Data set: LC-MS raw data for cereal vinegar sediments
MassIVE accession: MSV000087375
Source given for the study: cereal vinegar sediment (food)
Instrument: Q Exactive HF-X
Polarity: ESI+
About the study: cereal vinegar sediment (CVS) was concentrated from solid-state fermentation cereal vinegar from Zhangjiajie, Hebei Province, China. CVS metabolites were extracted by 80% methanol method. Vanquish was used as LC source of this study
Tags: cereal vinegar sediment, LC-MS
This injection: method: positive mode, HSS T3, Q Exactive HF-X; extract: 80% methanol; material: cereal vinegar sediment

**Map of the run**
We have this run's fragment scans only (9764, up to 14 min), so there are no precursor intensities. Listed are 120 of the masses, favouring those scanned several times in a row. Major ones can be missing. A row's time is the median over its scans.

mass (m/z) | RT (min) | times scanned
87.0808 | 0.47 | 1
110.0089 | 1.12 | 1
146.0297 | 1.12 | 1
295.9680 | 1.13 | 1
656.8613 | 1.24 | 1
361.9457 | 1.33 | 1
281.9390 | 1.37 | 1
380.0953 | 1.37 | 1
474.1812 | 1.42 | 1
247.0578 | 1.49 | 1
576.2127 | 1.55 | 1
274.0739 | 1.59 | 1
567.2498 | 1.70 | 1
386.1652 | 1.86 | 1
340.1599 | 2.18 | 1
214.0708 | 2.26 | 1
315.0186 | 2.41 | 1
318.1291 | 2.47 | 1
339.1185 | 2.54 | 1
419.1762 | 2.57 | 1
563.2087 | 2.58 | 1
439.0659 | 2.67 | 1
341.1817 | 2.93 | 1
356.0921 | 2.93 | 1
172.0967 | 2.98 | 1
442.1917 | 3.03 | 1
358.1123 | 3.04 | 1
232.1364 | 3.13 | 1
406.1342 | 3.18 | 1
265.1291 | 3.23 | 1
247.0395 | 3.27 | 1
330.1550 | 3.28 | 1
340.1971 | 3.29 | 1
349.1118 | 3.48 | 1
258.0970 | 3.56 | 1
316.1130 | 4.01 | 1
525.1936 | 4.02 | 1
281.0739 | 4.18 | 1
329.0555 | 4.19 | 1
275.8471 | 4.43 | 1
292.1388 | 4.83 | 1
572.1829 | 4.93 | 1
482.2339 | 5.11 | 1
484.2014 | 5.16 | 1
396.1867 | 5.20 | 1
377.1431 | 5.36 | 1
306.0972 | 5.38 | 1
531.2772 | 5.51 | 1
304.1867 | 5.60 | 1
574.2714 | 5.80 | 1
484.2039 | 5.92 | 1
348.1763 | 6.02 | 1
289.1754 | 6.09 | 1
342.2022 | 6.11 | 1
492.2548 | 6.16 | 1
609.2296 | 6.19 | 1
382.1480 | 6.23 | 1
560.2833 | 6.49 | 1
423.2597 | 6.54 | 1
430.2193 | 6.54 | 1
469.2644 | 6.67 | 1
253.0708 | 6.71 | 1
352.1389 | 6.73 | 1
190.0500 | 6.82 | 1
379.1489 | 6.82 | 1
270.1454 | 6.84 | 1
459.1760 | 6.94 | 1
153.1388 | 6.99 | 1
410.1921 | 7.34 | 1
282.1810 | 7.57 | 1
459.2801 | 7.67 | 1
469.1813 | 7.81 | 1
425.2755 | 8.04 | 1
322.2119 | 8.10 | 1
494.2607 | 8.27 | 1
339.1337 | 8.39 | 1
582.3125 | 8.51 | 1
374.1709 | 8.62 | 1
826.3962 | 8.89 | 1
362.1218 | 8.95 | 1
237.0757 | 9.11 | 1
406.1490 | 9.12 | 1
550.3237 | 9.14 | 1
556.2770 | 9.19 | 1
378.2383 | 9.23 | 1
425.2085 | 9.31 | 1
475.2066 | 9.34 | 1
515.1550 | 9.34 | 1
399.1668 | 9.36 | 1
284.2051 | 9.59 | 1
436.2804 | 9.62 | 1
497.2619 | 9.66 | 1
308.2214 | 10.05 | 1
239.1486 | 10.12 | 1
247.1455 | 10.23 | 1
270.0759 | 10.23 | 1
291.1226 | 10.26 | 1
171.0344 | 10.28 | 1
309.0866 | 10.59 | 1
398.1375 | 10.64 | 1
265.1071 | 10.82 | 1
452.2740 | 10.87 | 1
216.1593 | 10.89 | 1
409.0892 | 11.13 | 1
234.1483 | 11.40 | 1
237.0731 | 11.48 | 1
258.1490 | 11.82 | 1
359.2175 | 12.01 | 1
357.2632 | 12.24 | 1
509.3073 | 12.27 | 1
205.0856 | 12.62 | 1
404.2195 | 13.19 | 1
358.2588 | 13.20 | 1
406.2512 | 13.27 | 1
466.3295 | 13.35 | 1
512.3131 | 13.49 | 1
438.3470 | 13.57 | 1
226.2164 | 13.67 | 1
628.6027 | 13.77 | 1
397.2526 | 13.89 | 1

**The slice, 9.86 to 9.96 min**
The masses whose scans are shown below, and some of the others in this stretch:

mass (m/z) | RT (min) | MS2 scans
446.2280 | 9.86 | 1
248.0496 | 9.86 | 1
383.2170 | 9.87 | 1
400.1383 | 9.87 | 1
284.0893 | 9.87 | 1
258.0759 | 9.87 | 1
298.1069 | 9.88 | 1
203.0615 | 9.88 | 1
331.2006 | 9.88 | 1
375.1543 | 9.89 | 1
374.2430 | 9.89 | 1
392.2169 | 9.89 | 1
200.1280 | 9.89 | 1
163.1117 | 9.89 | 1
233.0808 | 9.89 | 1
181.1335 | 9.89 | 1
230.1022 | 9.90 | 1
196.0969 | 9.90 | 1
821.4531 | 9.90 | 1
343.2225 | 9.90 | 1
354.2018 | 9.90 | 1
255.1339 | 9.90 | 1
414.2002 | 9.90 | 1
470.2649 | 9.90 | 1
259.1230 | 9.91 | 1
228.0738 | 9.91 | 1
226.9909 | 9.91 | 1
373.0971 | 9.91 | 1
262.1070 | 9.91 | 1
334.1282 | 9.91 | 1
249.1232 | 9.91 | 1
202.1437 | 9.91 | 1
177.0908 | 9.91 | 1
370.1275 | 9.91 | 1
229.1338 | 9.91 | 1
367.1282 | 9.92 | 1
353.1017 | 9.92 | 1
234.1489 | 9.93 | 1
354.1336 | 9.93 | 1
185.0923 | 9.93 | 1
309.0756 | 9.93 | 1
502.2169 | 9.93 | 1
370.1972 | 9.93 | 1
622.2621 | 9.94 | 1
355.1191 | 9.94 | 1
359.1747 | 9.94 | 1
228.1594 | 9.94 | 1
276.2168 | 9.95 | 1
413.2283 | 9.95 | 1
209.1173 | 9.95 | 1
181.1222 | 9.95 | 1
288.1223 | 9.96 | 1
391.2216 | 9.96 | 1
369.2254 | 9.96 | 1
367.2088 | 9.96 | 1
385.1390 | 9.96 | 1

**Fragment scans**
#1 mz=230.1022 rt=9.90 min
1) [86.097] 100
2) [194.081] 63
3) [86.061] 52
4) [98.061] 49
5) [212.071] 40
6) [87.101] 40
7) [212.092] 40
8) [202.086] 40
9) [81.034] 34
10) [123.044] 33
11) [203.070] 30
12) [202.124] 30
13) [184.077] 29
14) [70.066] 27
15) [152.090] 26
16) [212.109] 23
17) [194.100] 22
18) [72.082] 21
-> The ion is C10H16NO5+.
Annotated peaks:
- 212.092: C10H14NO4+
- 194.081: C10H12NO3+
- 123.044: C7H7O2+
- 98.061: C5H8NO+
- 86.097: C5H12N+
- 86.061: C4H8NO+
- 81.034: C5H5O+
- 72.082: C4H10N+
- 70.066: C4H8N+

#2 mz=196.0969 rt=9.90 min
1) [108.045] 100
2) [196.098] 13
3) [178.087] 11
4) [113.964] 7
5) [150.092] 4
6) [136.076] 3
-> The ion is C10H14NO3+.
Annotated peaks:
- 196.098: precursor
- 178.087: C10H12NO2+
- 150.092: C9H12NO+
- 108.045: C6H6NO+

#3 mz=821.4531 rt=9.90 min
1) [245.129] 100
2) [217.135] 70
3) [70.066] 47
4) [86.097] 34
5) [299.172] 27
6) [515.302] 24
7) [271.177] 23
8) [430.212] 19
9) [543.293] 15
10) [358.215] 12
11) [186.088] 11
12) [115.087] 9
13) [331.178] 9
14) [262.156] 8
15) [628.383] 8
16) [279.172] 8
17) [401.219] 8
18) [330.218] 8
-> By mass alone: 115.087 C5H11N2O+, 86.097 C5H12N+, 70.066 C4H8N+.

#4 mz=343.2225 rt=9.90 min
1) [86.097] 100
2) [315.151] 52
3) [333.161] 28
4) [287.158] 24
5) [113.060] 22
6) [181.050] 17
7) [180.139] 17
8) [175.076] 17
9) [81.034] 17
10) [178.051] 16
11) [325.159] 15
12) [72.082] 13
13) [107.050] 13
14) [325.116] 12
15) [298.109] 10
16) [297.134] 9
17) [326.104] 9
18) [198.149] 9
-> Ion formula probably C17H31N2O5+. Likely class: Carboxylic acids and derivatives.
Annotated peaks:
- 198.149: C11H20NO2+
- 181.050: C9H9O4+
- 180.139: C11H18NO+
- 178.051: C9H8NO3+
- 175.076: C11H11O2+
- 113.060: C6H9O2+
- 107.050: C7H7O+
- 86.097: C5H12N+
- 81.034: C5H5O+
- 72.082: C4H10N+

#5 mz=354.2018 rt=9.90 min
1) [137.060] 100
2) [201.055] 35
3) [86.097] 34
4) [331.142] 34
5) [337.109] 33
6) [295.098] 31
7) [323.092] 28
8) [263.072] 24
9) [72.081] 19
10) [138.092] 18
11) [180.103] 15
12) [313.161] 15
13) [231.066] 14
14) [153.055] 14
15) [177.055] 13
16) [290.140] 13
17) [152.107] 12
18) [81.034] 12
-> By mass alone: 138.092 C8H12NO+, 86.097 C5H12N+, 81.034 C5H5O+, 72.081 C4H10N+. Ranked ion formulas (unconfirmed): C17H28N3O5+, score 0.15.

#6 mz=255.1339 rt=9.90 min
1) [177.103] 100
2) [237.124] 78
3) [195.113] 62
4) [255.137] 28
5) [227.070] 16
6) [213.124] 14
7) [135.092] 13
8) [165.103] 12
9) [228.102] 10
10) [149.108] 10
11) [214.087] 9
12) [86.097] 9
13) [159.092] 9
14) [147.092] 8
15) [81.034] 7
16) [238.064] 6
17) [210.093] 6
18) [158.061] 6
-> The ion is C12H19N2O4+.
Annotated peaks:
- 255.137: precursor
- 237.124: C12H17N2O3+
- 213.124: C10H17N2O3+
- 195.113: C10H15N2O2+
- 177.103: C10H13N2O+
- 165.103: C9H13N2O+
- 159.092: C10H11N2+
- 158.061: C10H8NO+
- 149.108: C9H13N2+
- 147.092: C9H11N2+
- 135.092: C8H11N2+
- 86.097: C5H12N+
- 81.034: C5H5O+

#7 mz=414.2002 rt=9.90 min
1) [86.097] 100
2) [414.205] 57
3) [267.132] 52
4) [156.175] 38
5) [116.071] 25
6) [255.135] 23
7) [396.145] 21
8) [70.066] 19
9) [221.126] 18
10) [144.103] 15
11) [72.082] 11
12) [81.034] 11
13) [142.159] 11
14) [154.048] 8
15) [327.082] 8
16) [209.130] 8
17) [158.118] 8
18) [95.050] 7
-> By mass alone: 158.118 C8H16NO2+, 156.175 C10H22N+, 144.103 C7H14NO2+, 142.159 C9H20N+, 116.071 C5H10NO2+, 86.097 C5H12N+, 81.034 C5H5O+, 72.082 C4H10N+, 70.066 C4H8N+.

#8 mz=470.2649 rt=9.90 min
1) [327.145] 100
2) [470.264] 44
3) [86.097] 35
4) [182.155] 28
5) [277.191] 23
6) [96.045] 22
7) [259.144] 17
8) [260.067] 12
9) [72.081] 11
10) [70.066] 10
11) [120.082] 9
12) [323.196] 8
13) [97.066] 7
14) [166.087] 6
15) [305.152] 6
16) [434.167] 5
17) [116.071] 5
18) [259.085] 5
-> By mass alone: 120.082 C8H10N+, 116.071 C5H10NO2+, 97.066 C6H9O+, 96.045 C5H6NO+, 86.097 C5H12N+, 72.081 C4H10N+, 70.066 C4H8N+.

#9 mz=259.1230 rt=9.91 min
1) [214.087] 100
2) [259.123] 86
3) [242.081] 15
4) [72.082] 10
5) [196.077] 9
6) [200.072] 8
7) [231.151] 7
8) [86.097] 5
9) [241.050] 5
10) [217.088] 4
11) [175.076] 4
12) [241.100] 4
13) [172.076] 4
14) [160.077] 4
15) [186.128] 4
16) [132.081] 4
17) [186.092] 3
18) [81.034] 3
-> By mass alone: 86.097 C5H12N+, 72.082 C4H10N+.

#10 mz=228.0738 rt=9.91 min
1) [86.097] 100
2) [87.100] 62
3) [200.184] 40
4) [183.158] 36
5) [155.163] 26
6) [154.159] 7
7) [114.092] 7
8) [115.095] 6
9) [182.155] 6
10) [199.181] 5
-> Not annotated.

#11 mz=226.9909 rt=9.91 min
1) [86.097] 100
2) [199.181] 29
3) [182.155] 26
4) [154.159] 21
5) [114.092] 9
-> No annotation.

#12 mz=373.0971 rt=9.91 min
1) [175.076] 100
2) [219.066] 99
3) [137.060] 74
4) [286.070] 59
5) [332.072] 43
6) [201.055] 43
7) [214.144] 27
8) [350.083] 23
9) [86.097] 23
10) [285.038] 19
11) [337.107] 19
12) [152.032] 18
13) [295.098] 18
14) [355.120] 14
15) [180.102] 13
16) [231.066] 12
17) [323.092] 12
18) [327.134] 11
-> By mass alone: 86.097 C5H12N+.

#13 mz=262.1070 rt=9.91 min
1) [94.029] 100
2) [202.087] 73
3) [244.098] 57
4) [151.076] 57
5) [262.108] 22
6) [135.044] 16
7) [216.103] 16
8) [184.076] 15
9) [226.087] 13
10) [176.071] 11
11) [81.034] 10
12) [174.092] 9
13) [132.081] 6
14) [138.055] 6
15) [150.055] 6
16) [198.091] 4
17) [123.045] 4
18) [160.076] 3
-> Ion formula probably C14H16NO4+. This ion alone may not settle the call.
Annotated peaks:
- 262.108: precursor
- 244.098: C14H14NO3+
- 226.087: C14H12NO2+
- 216.103: C13H14NO2+
- 202.087: C12H12NO2+
- 198.091: C13H12NO+
- 184.076: C12H10NO+
- 176.071: C10H10NO2+
- 174.092: C11H12NO+
- 151.076: C9H11O2+
- 150.055: C8H8NO2+
- 138.055: C7H8NO2+
- 135.044: C8H7O2+
- 132.081: C9H10N+
- 94.029: C5H4NO+
- 81.034: C5H5O+

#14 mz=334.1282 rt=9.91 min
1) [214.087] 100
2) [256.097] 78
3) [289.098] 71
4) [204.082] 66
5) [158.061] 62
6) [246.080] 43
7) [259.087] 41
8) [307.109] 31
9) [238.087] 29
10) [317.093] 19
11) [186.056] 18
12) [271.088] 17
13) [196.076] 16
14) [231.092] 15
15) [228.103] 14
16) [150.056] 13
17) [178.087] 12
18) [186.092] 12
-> Likely formula C17H19NO6 ([M+H]+, ion C17H20NO6+).
Annotated peaks:
- 256.097: C15H14NO3+
- 238.087: C15H12NO2+
- 228.103: C14H14NO2+
- 214.087: C13H12NO2+
- 204.082: C15H10N+
- 196.076: C13H10NO+
- 186.092: C12H12NO+
- 186.056: C11H8NO2+
- 178.087: C10H12NO2+
- 158.061: C10H8NO+
- 150.056: C8H8NO2+

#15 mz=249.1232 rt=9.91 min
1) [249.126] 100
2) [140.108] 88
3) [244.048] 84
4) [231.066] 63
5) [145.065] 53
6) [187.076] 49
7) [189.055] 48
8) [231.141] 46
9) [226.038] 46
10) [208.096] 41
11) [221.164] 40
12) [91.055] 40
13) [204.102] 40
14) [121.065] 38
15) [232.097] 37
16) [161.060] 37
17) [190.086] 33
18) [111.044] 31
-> Ion formula probably C13H17N2O3+.
Annotated peaks:
- 249.126: precursor
- 232.097: C13H14NO3+
- 190.086: C11H12NO2+
- 189.055: C11H9O3+
- 187.076: C12H11O2+
- 161.060: C10H9O2+
- 145.065: C10H9O+
- 140.108: C8H14NO+
- 121.065: C8H9O+
- 111.044: C6H7O2+
- 91.055: C7H7+

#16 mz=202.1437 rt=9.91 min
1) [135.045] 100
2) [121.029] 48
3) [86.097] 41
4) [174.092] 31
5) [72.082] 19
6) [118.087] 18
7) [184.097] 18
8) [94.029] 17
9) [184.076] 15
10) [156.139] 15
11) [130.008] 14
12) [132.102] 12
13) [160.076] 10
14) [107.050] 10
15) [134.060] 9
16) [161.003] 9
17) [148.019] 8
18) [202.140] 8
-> Likely formula C10H19NO3 ([M+H]+, ion C10H20NO3+).

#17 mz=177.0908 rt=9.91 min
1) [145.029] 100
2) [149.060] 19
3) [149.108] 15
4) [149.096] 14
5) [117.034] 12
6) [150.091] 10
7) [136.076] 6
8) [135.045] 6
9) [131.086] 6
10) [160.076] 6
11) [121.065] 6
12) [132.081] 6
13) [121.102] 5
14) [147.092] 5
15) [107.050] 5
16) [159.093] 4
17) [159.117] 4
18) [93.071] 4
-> Ion formula probably C11H13O2+.

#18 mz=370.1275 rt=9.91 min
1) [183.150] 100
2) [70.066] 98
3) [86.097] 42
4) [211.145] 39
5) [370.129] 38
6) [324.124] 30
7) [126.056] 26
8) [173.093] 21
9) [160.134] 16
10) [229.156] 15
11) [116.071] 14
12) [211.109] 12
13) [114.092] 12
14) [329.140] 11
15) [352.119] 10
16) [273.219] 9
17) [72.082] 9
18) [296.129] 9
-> Precursor loses H2O to 352.119, CH2O2 to 324.124. Ranked ion formulas (unconfirmed): C12H24N3O8S+, score 0.79; C14H21N5O5P+, score 0.09. If right, neutral C12H23N3O8S, [M+H]+. Assuming C12H24N3O8S+: fragment formulas: 352.119 C12H22N3O7S+, 324.124 C11H22N3O6S+, 296.129 C10H22N3O5S+, 229.156 C11H21N2O3+, 211.145 C11H19N2O2+, 211.109 C10H15N2O3+, 183.150 C10H19N2O+, 173.093 C7H13N2O3+, 160.134 C8H18NO2+, 126.056 C6H8NO2+, 116.071 C5H10NO2+, 114.092 C6H12NO+, 86.097 C5H12N+, 72.082 C4H10N+, 70.066 C4H8N+.

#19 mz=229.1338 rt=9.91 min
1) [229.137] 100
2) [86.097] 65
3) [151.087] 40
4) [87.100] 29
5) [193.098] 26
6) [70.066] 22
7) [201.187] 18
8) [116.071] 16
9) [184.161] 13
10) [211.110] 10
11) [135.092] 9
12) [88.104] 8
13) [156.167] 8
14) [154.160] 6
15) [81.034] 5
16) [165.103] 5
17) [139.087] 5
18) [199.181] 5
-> Precursor loses C6H6 to 151.087. By mass alone: 165.103 C9H13N2O+, 154.160 C10H20N+, 151.087 C8H11N2O+, 139.087 C7H11N2O+, 135.092 C8H11N2+, 86.097 C5H12N+, 81.034 C5H5O+, 70.066 C4H8N+.

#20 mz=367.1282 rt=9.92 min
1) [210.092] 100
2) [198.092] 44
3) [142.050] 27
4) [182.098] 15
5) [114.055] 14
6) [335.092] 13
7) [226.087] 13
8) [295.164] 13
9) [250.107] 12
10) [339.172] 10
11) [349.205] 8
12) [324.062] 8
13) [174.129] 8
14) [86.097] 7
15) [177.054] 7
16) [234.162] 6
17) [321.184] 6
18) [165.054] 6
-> By mass alone: 174.129 C12H16N+, 142.050 C6H8NO3+, 114.055 C5H8NO2+, 86.097 C5H12N+. Ranked ion formulas (unconfirmed): C12H23N4O7S+, score 0.08.

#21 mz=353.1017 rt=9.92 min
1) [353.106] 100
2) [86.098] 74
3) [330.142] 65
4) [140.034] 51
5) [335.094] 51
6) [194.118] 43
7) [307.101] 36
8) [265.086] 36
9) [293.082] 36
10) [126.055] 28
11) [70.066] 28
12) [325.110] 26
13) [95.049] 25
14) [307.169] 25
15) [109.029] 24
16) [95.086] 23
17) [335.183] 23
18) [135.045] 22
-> Precursor loses H2O to 335.094, C2H4O2 to 293.082. By mass alone: 140.034 C6H6NO3+, 126.055 C6H8NO2+, 109.029 C6H5O2+, 95.086 C7H11+, 95.049 C6H7O+, 70.066 C4H8N+.

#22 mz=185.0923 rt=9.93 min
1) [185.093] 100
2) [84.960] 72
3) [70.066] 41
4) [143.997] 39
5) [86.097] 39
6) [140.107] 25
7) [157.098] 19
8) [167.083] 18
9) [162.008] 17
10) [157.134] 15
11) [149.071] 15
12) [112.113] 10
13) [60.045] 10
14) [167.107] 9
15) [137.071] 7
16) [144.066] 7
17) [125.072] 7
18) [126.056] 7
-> The ion is C8H13N2O3+.

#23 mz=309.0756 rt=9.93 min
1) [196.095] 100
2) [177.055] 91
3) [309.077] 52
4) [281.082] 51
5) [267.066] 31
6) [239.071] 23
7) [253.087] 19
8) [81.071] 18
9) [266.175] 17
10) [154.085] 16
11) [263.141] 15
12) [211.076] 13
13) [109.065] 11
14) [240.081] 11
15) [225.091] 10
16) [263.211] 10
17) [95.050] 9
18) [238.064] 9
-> Precursor loses CO to 281.082, C2H2O to 267.066. By mass alone: 109.065 C7H9O+, 95.050 C6H7O+, 81.071 C6H9+.

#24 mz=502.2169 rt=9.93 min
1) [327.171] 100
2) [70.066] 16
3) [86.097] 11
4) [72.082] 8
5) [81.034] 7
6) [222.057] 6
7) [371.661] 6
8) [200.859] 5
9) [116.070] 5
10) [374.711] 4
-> By mass alone: 86.097 C5H12N+, 81.034 C5H5O+, 72.082 C4H10N+, 70.066 C4H8N+. Ranked ion formulas (unconfirmed): C21H38NNaO9P+, score 0.29.

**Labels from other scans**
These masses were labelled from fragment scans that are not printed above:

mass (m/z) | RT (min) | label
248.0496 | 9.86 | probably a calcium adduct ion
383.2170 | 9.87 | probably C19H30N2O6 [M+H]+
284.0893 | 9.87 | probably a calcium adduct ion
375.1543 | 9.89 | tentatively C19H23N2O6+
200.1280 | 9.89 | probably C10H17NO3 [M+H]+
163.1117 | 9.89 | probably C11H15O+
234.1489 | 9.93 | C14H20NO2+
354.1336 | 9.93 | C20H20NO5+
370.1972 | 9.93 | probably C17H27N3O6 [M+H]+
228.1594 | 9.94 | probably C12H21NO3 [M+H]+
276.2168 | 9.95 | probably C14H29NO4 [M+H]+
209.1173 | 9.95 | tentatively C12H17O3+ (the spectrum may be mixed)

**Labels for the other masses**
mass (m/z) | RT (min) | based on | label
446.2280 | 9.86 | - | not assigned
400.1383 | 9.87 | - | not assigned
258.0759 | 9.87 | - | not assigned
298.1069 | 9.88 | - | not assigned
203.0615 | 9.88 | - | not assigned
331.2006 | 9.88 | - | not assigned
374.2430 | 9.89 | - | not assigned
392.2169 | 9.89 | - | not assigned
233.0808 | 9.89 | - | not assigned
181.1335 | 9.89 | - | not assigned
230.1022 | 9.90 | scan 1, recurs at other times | C10H16NO5+ (perhaps background, or a peak's tail)
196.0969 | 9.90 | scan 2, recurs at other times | C10H14NO3+ (perhaps background, or a peak's tail)
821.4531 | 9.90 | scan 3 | not assigned
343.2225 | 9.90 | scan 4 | tentatively C17H31N2O5+
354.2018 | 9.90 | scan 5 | not assigned
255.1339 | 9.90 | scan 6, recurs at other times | C12H19N2O4+ (perhaps background, or a peak's tail)
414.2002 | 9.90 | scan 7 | not assigned
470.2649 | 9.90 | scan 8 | not assigned
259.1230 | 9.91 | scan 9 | not assigned
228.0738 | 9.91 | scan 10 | not assigned
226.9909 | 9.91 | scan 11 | not assigned
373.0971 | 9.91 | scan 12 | not assigned
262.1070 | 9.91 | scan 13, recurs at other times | tentatively C14H16NO4+ (perhaps background, or a peak's tail)
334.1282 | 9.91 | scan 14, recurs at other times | probably C17H19NO6 [M+H]+ (perhaps background, or a peak's tail)
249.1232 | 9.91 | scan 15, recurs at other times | tentatively C13H17N2O3+ (perhaps background, or a peak's tail)
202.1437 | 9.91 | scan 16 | probably C10H19NO3 [M+H]+
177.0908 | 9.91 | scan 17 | tentatively C11H13O2+
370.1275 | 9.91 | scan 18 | not assigned
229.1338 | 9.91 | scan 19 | not assigned
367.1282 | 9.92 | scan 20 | not assigned
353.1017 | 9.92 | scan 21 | not assigned
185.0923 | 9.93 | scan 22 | probably C8H13N2O3+
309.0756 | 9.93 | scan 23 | not assigned
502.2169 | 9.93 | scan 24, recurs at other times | not assigned (perhaps background, or a peak's tail)
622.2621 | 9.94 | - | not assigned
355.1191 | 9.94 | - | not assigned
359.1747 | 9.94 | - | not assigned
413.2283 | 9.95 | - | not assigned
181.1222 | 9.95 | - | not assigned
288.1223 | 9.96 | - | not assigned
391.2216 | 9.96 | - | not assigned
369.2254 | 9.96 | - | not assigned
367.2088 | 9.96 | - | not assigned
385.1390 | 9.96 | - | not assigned